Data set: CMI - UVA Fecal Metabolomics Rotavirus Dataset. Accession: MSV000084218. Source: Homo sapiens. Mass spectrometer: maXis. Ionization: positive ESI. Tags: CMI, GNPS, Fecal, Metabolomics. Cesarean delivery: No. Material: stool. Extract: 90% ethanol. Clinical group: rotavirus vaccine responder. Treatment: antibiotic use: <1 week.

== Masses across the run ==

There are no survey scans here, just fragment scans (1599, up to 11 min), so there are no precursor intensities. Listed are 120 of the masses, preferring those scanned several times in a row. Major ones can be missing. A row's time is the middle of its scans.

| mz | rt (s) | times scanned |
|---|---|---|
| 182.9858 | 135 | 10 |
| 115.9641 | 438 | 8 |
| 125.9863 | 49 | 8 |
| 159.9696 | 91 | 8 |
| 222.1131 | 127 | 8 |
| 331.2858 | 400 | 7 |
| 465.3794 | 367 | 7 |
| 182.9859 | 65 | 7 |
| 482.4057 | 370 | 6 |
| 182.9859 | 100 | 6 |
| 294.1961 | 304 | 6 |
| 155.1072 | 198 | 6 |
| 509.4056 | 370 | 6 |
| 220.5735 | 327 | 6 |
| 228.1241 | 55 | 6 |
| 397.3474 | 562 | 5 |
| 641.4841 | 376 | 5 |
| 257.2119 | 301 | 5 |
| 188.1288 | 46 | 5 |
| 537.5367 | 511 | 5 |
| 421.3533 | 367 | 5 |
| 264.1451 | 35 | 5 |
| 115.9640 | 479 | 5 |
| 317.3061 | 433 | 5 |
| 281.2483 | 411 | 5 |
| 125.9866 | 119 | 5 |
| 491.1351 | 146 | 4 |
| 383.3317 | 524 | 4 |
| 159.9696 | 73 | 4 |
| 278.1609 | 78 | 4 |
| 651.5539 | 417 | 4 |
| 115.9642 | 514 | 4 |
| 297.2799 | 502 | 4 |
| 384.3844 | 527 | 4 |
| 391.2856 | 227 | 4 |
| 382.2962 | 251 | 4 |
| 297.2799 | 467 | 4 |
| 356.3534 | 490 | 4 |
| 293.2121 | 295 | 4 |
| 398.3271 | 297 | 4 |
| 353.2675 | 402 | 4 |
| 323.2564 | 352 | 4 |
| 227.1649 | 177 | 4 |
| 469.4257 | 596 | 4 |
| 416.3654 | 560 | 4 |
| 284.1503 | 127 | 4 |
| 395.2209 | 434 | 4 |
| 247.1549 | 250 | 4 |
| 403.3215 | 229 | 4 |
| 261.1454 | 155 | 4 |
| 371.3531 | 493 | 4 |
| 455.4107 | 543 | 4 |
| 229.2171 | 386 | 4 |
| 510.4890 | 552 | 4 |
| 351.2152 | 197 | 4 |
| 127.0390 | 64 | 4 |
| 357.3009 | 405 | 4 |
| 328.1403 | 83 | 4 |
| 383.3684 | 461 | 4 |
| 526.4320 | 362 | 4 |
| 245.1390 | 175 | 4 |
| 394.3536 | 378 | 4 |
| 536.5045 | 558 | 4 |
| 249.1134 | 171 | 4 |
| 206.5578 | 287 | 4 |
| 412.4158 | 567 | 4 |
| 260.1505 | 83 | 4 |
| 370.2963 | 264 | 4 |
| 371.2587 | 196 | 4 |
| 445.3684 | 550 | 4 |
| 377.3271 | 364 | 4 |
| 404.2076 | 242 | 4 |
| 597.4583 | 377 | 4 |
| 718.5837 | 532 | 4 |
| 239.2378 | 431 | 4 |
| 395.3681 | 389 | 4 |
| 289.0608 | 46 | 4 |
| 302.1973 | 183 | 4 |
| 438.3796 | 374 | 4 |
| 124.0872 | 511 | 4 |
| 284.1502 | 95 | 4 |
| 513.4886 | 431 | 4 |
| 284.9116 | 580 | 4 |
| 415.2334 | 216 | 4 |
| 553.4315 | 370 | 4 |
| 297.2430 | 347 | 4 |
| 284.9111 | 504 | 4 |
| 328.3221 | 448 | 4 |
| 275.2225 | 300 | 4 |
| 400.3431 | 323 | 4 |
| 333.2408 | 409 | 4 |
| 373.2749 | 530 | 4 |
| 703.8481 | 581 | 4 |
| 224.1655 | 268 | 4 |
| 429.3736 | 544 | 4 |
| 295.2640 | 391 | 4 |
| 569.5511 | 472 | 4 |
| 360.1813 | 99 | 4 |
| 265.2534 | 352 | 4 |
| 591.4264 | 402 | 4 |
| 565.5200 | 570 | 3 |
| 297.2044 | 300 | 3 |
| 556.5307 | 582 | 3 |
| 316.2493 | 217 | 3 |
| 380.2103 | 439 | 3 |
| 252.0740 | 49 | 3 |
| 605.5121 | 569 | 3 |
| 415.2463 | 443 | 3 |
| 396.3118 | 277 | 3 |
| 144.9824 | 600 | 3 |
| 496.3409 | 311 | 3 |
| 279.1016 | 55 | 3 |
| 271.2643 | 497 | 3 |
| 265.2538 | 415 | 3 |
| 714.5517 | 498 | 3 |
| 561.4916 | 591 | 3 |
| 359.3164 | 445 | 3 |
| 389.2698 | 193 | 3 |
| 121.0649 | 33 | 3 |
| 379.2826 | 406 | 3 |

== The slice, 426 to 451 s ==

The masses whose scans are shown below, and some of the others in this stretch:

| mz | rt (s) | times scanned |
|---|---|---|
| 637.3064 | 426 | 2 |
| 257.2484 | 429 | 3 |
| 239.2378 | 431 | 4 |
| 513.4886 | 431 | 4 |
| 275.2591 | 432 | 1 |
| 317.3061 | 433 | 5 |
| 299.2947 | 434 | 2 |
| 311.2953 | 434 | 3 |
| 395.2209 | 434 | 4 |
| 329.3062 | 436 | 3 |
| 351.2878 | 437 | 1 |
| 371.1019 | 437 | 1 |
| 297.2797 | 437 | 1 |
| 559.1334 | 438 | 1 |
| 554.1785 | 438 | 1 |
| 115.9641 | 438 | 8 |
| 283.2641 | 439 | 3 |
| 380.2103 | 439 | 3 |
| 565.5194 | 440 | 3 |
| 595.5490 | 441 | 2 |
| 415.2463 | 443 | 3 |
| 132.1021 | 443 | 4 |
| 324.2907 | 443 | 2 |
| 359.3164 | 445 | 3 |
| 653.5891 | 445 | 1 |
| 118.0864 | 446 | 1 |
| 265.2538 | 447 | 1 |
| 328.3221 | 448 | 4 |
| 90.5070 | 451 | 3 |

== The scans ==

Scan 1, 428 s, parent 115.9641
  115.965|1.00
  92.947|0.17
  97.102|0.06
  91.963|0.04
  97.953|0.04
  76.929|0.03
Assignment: Reads as inorganic or metal-containing ion.

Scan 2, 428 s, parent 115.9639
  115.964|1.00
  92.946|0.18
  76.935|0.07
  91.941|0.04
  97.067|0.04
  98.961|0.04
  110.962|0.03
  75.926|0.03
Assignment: Reads as inorganic or metal-containing ion.

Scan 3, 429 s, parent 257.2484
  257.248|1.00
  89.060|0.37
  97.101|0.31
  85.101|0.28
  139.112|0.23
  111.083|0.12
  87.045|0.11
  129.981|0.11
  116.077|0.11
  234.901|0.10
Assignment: Ion formula C16H33O2+; adduct and structure open. Possibly formed in the source.

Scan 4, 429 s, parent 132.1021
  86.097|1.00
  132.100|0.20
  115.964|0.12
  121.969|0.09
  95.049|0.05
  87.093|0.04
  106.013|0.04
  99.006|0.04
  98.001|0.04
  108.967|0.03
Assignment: [M+H]+ of C6H13NO2; a weak lead is Leucine, CC(C)CC(N)C(=O)O or something close to it. Likely class: Carboxylic acids and derivatives.
Peak formulas, by exact mass: 86.097: C5H12N+ (loss of CH2O2)

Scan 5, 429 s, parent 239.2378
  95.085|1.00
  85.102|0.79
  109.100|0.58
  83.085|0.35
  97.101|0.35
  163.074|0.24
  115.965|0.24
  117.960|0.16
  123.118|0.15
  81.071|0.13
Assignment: Ion C16H31O+, likely [M+H-H2O]+ of C16H32O2; structure open. This scan alone may not settle the call.
Peak formulas, by exact mass: 97.101: C7H13+ | 95.085: C7H11+ | 85.102: C6H13+ | 83.085: C6H11+ | 81.071: C6H9+

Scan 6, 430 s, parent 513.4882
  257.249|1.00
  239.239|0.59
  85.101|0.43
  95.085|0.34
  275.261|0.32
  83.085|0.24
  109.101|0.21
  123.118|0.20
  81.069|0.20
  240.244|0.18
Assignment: Elutes with scan 5, and together they fit one molecule, C16H32O2, as [M+H-H2O]+ there and [2M+H]+ here. So this ion is probably C32H65O4+.
Peak formulas, by exact mass: 257.249: C16H33O2+ | 123.118: C9H15+ | 109.101: C8H13+ | 95.085: C7H11+ | 85.101: C6H13+ | 83.085: C6H11+ | 81.069: C6H9+

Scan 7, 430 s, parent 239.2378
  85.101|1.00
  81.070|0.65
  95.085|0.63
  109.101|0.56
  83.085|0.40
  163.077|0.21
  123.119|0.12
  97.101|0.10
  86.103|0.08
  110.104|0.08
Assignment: Ion formula C16H31O+; adduct and structure open. Possibly formed in the source.
Peak formulas, by exact mass: 109.101: C8H13+ | 97.101: C7H13+ | 95.085: C7H11+ | 85.101: C6H13+ | 83.085: C6H11+ | 81.070: C6H9+

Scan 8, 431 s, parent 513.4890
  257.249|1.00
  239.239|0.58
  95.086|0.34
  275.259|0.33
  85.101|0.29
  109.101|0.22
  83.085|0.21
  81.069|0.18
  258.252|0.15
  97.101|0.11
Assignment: Comes out with scan 5, and together they fit one molecule, C16H32O2, as [M+H-H2O]+ there and [2M+H]+ here. So this ion is probably C32H65O4+.
Peak formulas, by exact mass: 275.259: C16H35O3+ | 257.249: C16H33O2+ | 109.101: C8H13+ | 97.101: C7H13+ | 95.086: C7H11+ | 85.101: C6H13+ | 83.085: C6H11+ | 81.069: C6H9+

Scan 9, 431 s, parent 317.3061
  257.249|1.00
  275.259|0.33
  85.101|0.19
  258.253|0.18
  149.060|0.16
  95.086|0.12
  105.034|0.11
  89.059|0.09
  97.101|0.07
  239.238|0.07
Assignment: Ion formula C19H41O3+; adduct and structure open. This scan alone may not settle the call.

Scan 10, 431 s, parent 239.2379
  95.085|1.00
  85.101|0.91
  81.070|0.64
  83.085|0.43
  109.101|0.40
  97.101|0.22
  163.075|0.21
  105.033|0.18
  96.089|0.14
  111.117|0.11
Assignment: Ion formula C16H31O+; adduct and structure open. Possibly formed in the source.
Peak formulas, by exact mass: 111.117: C8H15+ | 109.101: C8H13+ | 97.101: C7H13+ | 95.085: C7H11+ | 85.101: C6H13+ | 83.085: C6H11+ | 81.070: C6H9+

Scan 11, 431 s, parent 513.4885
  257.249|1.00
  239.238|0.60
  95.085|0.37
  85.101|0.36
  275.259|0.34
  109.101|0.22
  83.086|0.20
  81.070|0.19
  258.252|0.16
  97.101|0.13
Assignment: Comes out with scan 5, and the two masses fit one molecule, C16H32O2, as [M+H-H2O]+ there and [2M+H]+ here. The ion is then C32H65O4+.
Peak formulas, by exact mass: 275.259: C16H35O3+ | 257.249: C16H33O2+ | 239.238: C16H31O+ | 109.101: C8H13+ | 97.101: C7H13+ | 95.085: C7H11+ | 85.101: C6H13+ | 83.086: C6H11+ | 81.070: C6H9+

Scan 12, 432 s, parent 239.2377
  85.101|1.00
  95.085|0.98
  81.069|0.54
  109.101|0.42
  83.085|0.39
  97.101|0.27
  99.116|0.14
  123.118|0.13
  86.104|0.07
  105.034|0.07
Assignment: Ion formula C16H31O+; adduct and structure open. Likely class: Fatty Acyls. Possibly formed in the source.
Peak formulas, by exact mass: 109.101: C8H13+ | 99.116: C7H15+ | 97.101: C7H13+ | 95.085: C7H11+ | 85.101: C6H13+ | 83.085: C6H11+ | 81.069: C6H9+

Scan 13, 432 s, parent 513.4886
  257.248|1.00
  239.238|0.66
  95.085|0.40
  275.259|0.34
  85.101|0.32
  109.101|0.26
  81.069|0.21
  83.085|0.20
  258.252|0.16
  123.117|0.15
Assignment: Elutes with scan 5, and together they fit one molecule, C16H32O2, as [M+H-H2O]+ there and [2M+H]+ here. That would make the ion C32H65O4+.
Peak formulas, by exact mass: 275.259: C16H35O3+ | 257.248: C16H33O2+ | 239.238: C16H31O+ | 123.117: C9H15+ | 109.101: C8H13+ | 95.085: C7H11+ | 85.101: C6H13+ | 83.085: C6H11+ | 81.069: C6H9+

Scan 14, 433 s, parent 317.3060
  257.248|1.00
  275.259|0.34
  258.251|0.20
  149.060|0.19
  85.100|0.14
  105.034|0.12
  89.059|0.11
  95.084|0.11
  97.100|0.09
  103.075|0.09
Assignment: Ion C19H41O3+, likely [M+H]+ of C19H40O3; structure open. This scan alone may not settle the call.
Peak formulas, by exact mass: 275.259: C16H35O3+ (loss of C3H6) | 257.248: C16H33O2+ (loss of C3H8O) | 103.075: C5H11O2+ | 85.100: C6H13+

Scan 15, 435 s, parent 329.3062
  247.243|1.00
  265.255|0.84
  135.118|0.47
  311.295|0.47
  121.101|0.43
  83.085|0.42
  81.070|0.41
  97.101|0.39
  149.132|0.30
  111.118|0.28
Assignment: Ion C20H41O3+, likely [M+H]+ of C20H40O3; structure open. Likely class: Fatty Acyls.
Chance of each structure for C20H40O3 [M+H]+: ethyl 12-hydroxyoctadecanoate, CCCCCCC(O)CCCCCCCCCCC(=O)OCC: 9% | ethyl 10-hydroxyoctadecanoate, CCCCCCCCC(O)CCCCCCCCC(=O)OCC: 7% | ethyl 9-hydroxyoctadecanoate, CCCCCCCCCC(O)CCCCCCCC(=O)OCC: 6% | none of these: 78%
Peak formulas, by exact mass: 311.295: C20H39O2+ (loss of H2O) | 247.243: C18H31+ | 149.132: C11H17+ | 135.118: C10H15+ | 121.101: C9H13+ | 111.118: C8H15+ | 97.101: C7H13+ | 83.085: C6H11+ | 81.070: C6H9+

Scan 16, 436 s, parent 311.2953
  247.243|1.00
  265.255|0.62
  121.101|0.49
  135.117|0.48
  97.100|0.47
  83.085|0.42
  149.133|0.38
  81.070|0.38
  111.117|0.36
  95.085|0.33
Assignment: Appears at about the same time as scan 15, and the two masses fit one molecule, C20H40O3, as [M+H]+ there and [M+H-H2O]+ here. So this ion is probably C20H39O2+.
Peak formulas, by exact mass: 247.243: C18H31+ | 149.133: C11H17+ | 135.117: C10H15+ | 121.101: C9H13+ | 111.117: C8H15+ | 97.100: C7H13+ | 95.085: C7H11+ | 83.085: C6H11+ | 81.070: C6H9+

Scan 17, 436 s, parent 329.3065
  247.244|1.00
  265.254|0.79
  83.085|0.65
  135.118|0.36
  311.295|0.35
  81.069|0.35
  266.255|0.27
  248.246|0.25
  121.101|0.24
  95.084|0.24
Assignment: Ion C20H41O3+, likely [M+H]+ of C20H40O3; structure open.
Chance of each structure for C20H40O3 [M+H]+: ethyl 12-hydroxyoctadecanoate, CCCCCCC(O)CCCCCCCCCCC(=O)OCC: 6% | ethyl 10-hydroxyoctadecanoate, CCCCCCCCC(O)CCCCCCCCC(=O)OCC: 6% | ethyl 9-hydroxyoctadecanoate, CCCCCCCCCC(O)CCCCCCCC(=O)OCC: 4% | ethyl 7-hydroxyoctadecanoate, CCCCCCCCCCCC(O)CCCCCC(=O)OCC: 3% | none of these: 81%
Peak formulas, by exact mass: 311.295: C20H39O2+ (loss of H2O) | 265.254: C18H33O+ | 135.118: C10H15+ | 121.101: C9H13+ | 83.085: C6H11+ | 81.069: C6H9+

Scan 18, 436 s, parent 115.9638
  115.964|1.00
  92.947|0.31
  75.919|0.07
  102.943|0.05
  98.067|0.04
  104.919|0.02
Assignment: Reads as inorganic or metal-containing ion.

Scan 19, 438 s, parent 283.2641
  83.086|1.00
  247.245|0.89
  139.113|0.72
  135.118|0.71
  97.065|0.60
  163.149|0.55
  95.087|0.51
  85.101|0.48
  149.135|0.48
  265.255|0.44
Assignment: Ion formula C18H35O2+; adduct and structure open. This scan alone may not settle the call.

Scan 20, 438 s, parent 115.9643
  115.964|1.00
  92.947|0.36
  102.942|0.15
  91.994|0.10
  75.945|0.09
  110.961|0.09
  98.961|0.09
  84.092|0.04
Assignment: Reads as inorganic or metal-containing ion.

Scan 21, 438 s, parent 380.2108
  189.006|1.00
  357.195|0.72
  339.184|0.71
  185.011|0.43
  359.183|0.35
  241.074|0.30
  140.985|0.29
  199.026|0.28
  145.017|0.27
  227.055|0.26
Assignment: Reads as metal adduct ion.

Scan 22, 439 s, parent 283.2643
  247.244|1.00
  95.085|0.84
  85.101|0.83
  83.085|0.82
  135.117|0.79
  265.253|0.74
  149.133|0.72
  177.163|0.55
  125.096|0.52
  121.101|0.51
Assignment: Ion formula C18H35O2+; adduct and structure open. Possibly formed in the source.
Peak formulas, by exact mass: 265.253: C18H33O+ (loss of H2O) | 149.133: C11H17+ | 135.117: C10H15+ | 125.096: C8H13O+ | 121.101: C9H13+ | 95.085: C7H11+ | 85.101: C6H13+ | 83.085: C6H11+

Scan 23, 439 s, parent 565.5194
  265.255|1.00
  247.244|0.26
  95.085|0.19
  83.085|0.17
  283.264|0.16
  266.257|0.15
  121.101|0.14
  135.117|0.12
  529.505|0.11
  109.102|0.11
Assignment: Ion formula C36H69O4+; adduct and structure open.

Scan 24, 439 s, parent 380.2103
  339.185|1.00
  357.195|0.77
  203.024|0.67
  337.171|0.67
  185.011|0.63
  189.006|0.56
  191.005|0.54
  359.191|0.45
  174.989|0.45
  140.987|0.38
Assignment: Reads as metal adduct ion.

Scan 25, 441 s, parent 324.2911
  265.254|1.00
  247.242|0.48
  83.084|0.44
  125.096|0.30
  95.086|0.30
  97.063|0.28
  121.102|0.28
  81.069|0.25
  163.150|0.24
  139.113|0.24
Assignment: Ion formula C20H38NO2+; adduct and structure open.
Peak formulas, by exact mass: 265.254: C18H33O+ (loss of C2H5NO) | 247.242: C18H31+ (loss of C2H7NO2) | 125.096: C8H13O+ | 95.086: C7H11+ | 81.069: C6H9+

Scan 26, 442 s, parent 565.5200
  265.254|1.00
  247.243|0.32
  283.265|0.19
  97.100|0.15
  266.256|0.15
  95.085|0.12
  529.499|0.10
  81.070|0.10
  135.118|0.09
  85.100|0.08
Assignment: Ion formula C36H69O4+; adduct and structure open. Likely class: Fatty Acyls.
Peak formulas, by exact mass: 529.499: C36H65O2+ (loss of 2 H2O) | 265.254: C18H33O+ | 247.243: C18H31+ | 135.118: C10H15+ | 97.100: C7H13+ | 95.085: C7H11+ | 81.070: C6H9+

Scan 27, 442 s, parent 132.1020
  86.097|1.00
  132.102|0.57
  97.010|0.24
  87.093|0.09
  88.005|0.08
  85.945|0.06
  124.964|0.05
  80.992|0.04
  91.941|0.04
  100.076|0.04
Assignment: [M+H]+ of C6H13NO2; a weak lead is Leucine, CC(C)CC(N)C(=O)O or something close to it. Likely class: Carboxylic acids and derivatives.
Peak formulas, by exact mass: 132.102: precursor | 100.076: C5H10NO+ (loss of CH4O) | 86.097: C5H12N+ (loss of CH2O2)

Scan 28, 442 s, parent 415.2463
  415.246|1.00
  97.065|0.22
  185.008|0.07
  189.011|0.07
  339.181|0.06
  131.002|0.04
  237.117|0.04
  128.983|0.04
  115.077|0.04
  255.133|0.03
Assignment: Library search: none. No confident formula.

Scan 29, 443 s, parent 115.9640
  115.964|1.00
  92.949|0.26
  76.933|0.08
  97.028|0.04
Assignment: Reads as inorganic or metal-containing ion. This scan alone may not settle the call.

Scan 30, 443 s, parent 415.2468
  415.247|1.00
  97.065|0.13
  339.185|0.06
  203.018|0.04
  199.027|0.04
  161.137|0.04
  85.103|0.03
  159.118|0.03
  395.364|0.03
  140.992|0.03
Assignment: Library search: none. No confident formula. Fragments with one fitting formula: 97.065 C6H9O+.

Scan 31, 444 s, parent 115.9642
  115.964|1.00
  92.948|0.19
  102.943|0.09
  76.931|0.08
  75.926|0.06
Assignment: Reads as inorganic or metal-containing ion.

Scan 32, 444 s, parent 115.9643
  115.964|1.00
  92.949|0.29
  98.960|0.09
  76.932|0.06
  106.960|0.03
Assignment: Reads as inorganic or metal-containing ion.

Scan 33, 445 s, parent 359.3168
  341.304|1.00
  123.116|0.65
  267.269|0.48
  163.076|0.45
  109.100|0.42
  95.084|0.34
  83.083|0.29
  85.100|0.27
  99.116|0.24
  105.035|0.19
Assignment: Tentatively the lipid MG 18:0 (C21H42O4, [M+H]+).

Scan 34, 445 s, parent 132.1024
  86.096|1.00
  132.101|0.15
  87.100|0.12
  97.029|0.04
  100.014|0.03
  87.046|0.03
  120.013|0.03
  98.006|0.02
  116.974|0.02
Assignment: Ion C6H14NO2+, likely [M+H]+ of C6H13NO2; structure open. Likely class: Carboxylic acids and derivatives. This scan alone may not settle the call.
Chance of each structure for C6H13NO2 [M+H]+: Leucine, CC(C)CC(N)C(=O)O: 47% | Isoleucine, CCC(C)C(N)C(=O)O: 6% | none of these: 47%
Peak formulas, by exact mass: 132.101: precursor | 86.096: C5H12N+ (loss of CH2O2)

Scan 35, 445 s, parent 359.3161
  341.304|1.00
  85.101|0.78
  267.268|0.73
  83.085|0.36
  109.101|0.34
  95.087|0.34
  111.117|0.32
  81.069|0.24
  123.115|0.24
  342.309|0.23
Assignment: Level 3: C21H42O4 | [M+H]+ | MG 18:0 or isomer. Branching and the place of the chain on the backbone are not determined.
Peak formulas, by exact mass: 341.304: C21H41O3+ (loss of H2O) | 267.268: C18H35O+ (loss of C3H8O3) | 111.117: C8H15+ | 109.101: C8H13+ | 85.101: C6H13+ | 83.085: C6H11+ | 81.069: C6H9+

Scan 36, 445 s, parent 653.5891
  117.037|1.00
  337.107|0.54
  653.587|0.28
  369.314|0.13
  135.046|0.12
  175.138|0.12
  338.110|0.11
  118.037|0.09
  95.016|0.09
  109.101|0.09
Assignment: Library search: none. No confident formula. Fragments with one fitting formula: 109.101 C8H13+.

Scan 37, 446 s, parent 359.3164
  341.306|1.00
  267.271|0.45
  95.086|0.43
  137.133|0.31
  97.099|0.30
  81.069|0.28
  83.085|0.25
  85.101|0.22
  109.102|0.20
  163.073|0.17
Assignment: Tentatively the lipid MG 18:0 (C21H42O4, [M+H]+).
Peak formulas, by exact mass: 341.306: C21H41O3+ (loss of H2O) | 137.133: C10H17+ | 109.102: C8H13+ | 95.086: C7H11+ | 85.101: C6H13+ | 83.085: C6H11+

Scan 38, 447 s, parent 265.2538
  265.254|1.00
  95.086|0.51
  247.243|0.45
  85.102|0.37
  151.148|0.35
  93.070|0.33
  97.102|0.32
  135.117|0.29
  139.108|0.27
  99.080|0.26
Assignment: Ion C18H33O+, likely [M+H-H2O]+ of C18H34O2; structure open.

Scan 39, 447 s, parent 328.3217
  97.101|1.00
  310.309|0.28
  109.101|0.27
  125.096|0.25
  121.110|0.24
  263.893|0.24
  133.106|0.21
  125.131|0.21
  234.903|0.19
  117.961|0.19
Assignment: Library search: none. Formula candidates: C20H42NO2+ 0.53. The first would be C20H41NO2 as [M+H]+. Assuming C20H42NO2+: assigned product ions: 125.096 C8H13O+, 109.101 C8H13+, 97.101 C7H13+.

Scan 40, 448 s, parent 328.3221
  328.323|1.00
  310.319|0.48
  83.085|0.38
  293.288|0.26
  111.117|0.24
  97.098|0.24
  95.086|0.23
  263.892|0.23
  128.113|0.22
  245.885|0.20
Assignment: Best ion formula, uncertain: C20H42NO2+. Some main peaks are unassigned, so the spectrum may be mixed.

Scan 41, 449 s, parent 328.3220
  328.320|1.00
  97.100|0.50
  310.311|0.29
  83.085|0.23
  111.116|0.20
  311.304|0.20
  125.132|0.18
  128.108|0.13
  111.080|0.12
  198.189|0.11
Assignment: Ion formula C20H42NO2+; adduct and structure open.

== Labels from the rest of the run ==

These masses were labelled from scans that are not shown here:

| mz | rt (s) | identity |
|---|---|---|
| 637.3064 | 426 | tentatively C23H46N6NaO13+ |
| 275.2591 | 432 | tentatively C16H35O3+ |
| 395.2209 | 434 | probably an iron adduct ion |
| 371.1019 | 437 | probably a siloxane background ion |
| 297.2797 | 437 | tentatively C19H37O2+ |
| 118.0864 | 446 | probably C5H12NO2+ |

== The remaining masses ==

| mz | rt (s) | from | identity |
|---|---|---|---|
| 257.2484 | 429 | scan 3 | probably C16H33O2+ |
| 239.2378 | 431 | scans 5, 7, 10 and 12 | probably C16H32O2 [M+H-H2O]+ |
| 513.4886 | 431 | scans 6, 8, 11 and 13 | C32H65O4+ |
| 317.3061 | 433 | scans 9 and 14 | probably C19H40O3 [M+H]+ |
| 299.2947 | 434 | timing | probably [M+H-H2O]+ of the molecule that gives 317.3061 (C19H40O3) |
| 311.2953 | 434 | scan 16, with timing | probably [M+H-H2O]+ of the molecule that gives 329.3062 (C20H40O3) |
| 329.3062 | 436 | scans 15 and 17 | probably C20H40O3 [M+H]+ |
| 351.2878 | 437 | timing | probably [M+Na]+ of the molecule that gives 329.3062 (C20H40O3) |
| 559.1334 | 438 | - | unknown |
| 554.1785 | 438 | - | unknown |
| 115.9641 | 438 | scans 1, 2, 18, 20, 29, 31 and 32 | probably an inorganic or metal-containing ion |
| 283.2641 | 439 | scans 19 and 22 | probably C18H35O2+ |
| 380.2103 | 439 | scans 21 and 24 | probably a metal adduct ion |
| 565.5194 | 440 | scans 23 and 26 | probably C36H69O4+ |
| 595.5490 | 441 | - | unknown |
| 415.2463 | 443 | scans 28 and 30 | unknown |
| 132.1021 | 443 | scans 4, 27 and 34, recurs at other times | tentatively Leucine or an isomer, C6H13NO2 [M+H]+ (perhaps background, or a peak's tail) |
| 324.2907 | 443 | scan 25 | C20H38NO2+ |
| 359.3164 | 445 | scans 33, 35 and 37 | tentatively MG 18:0, C21H42O4 [M+H]+ |
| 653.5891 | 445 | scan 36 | unknown |
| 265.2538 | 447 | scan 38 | probably C18H34O2 [M+H-H2O]+ |
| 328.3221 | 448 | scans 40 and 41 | tentatively C20H42NO2+ (the spectrum may be mixed) |
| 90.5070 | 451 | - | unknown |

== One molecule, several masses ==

- At 433 s, 2 masses probably come from one molecule, C19H40O3: 317.3061 [M+H]+ and 299.2947 [M+H-H2O]+.
- At 436 s, 3 masses probably come from one molecule, C20H40O3: 329.3062 [M+H]+, 351.2878 [M+Na]+ and 311.2953 [M+H-H2O]+.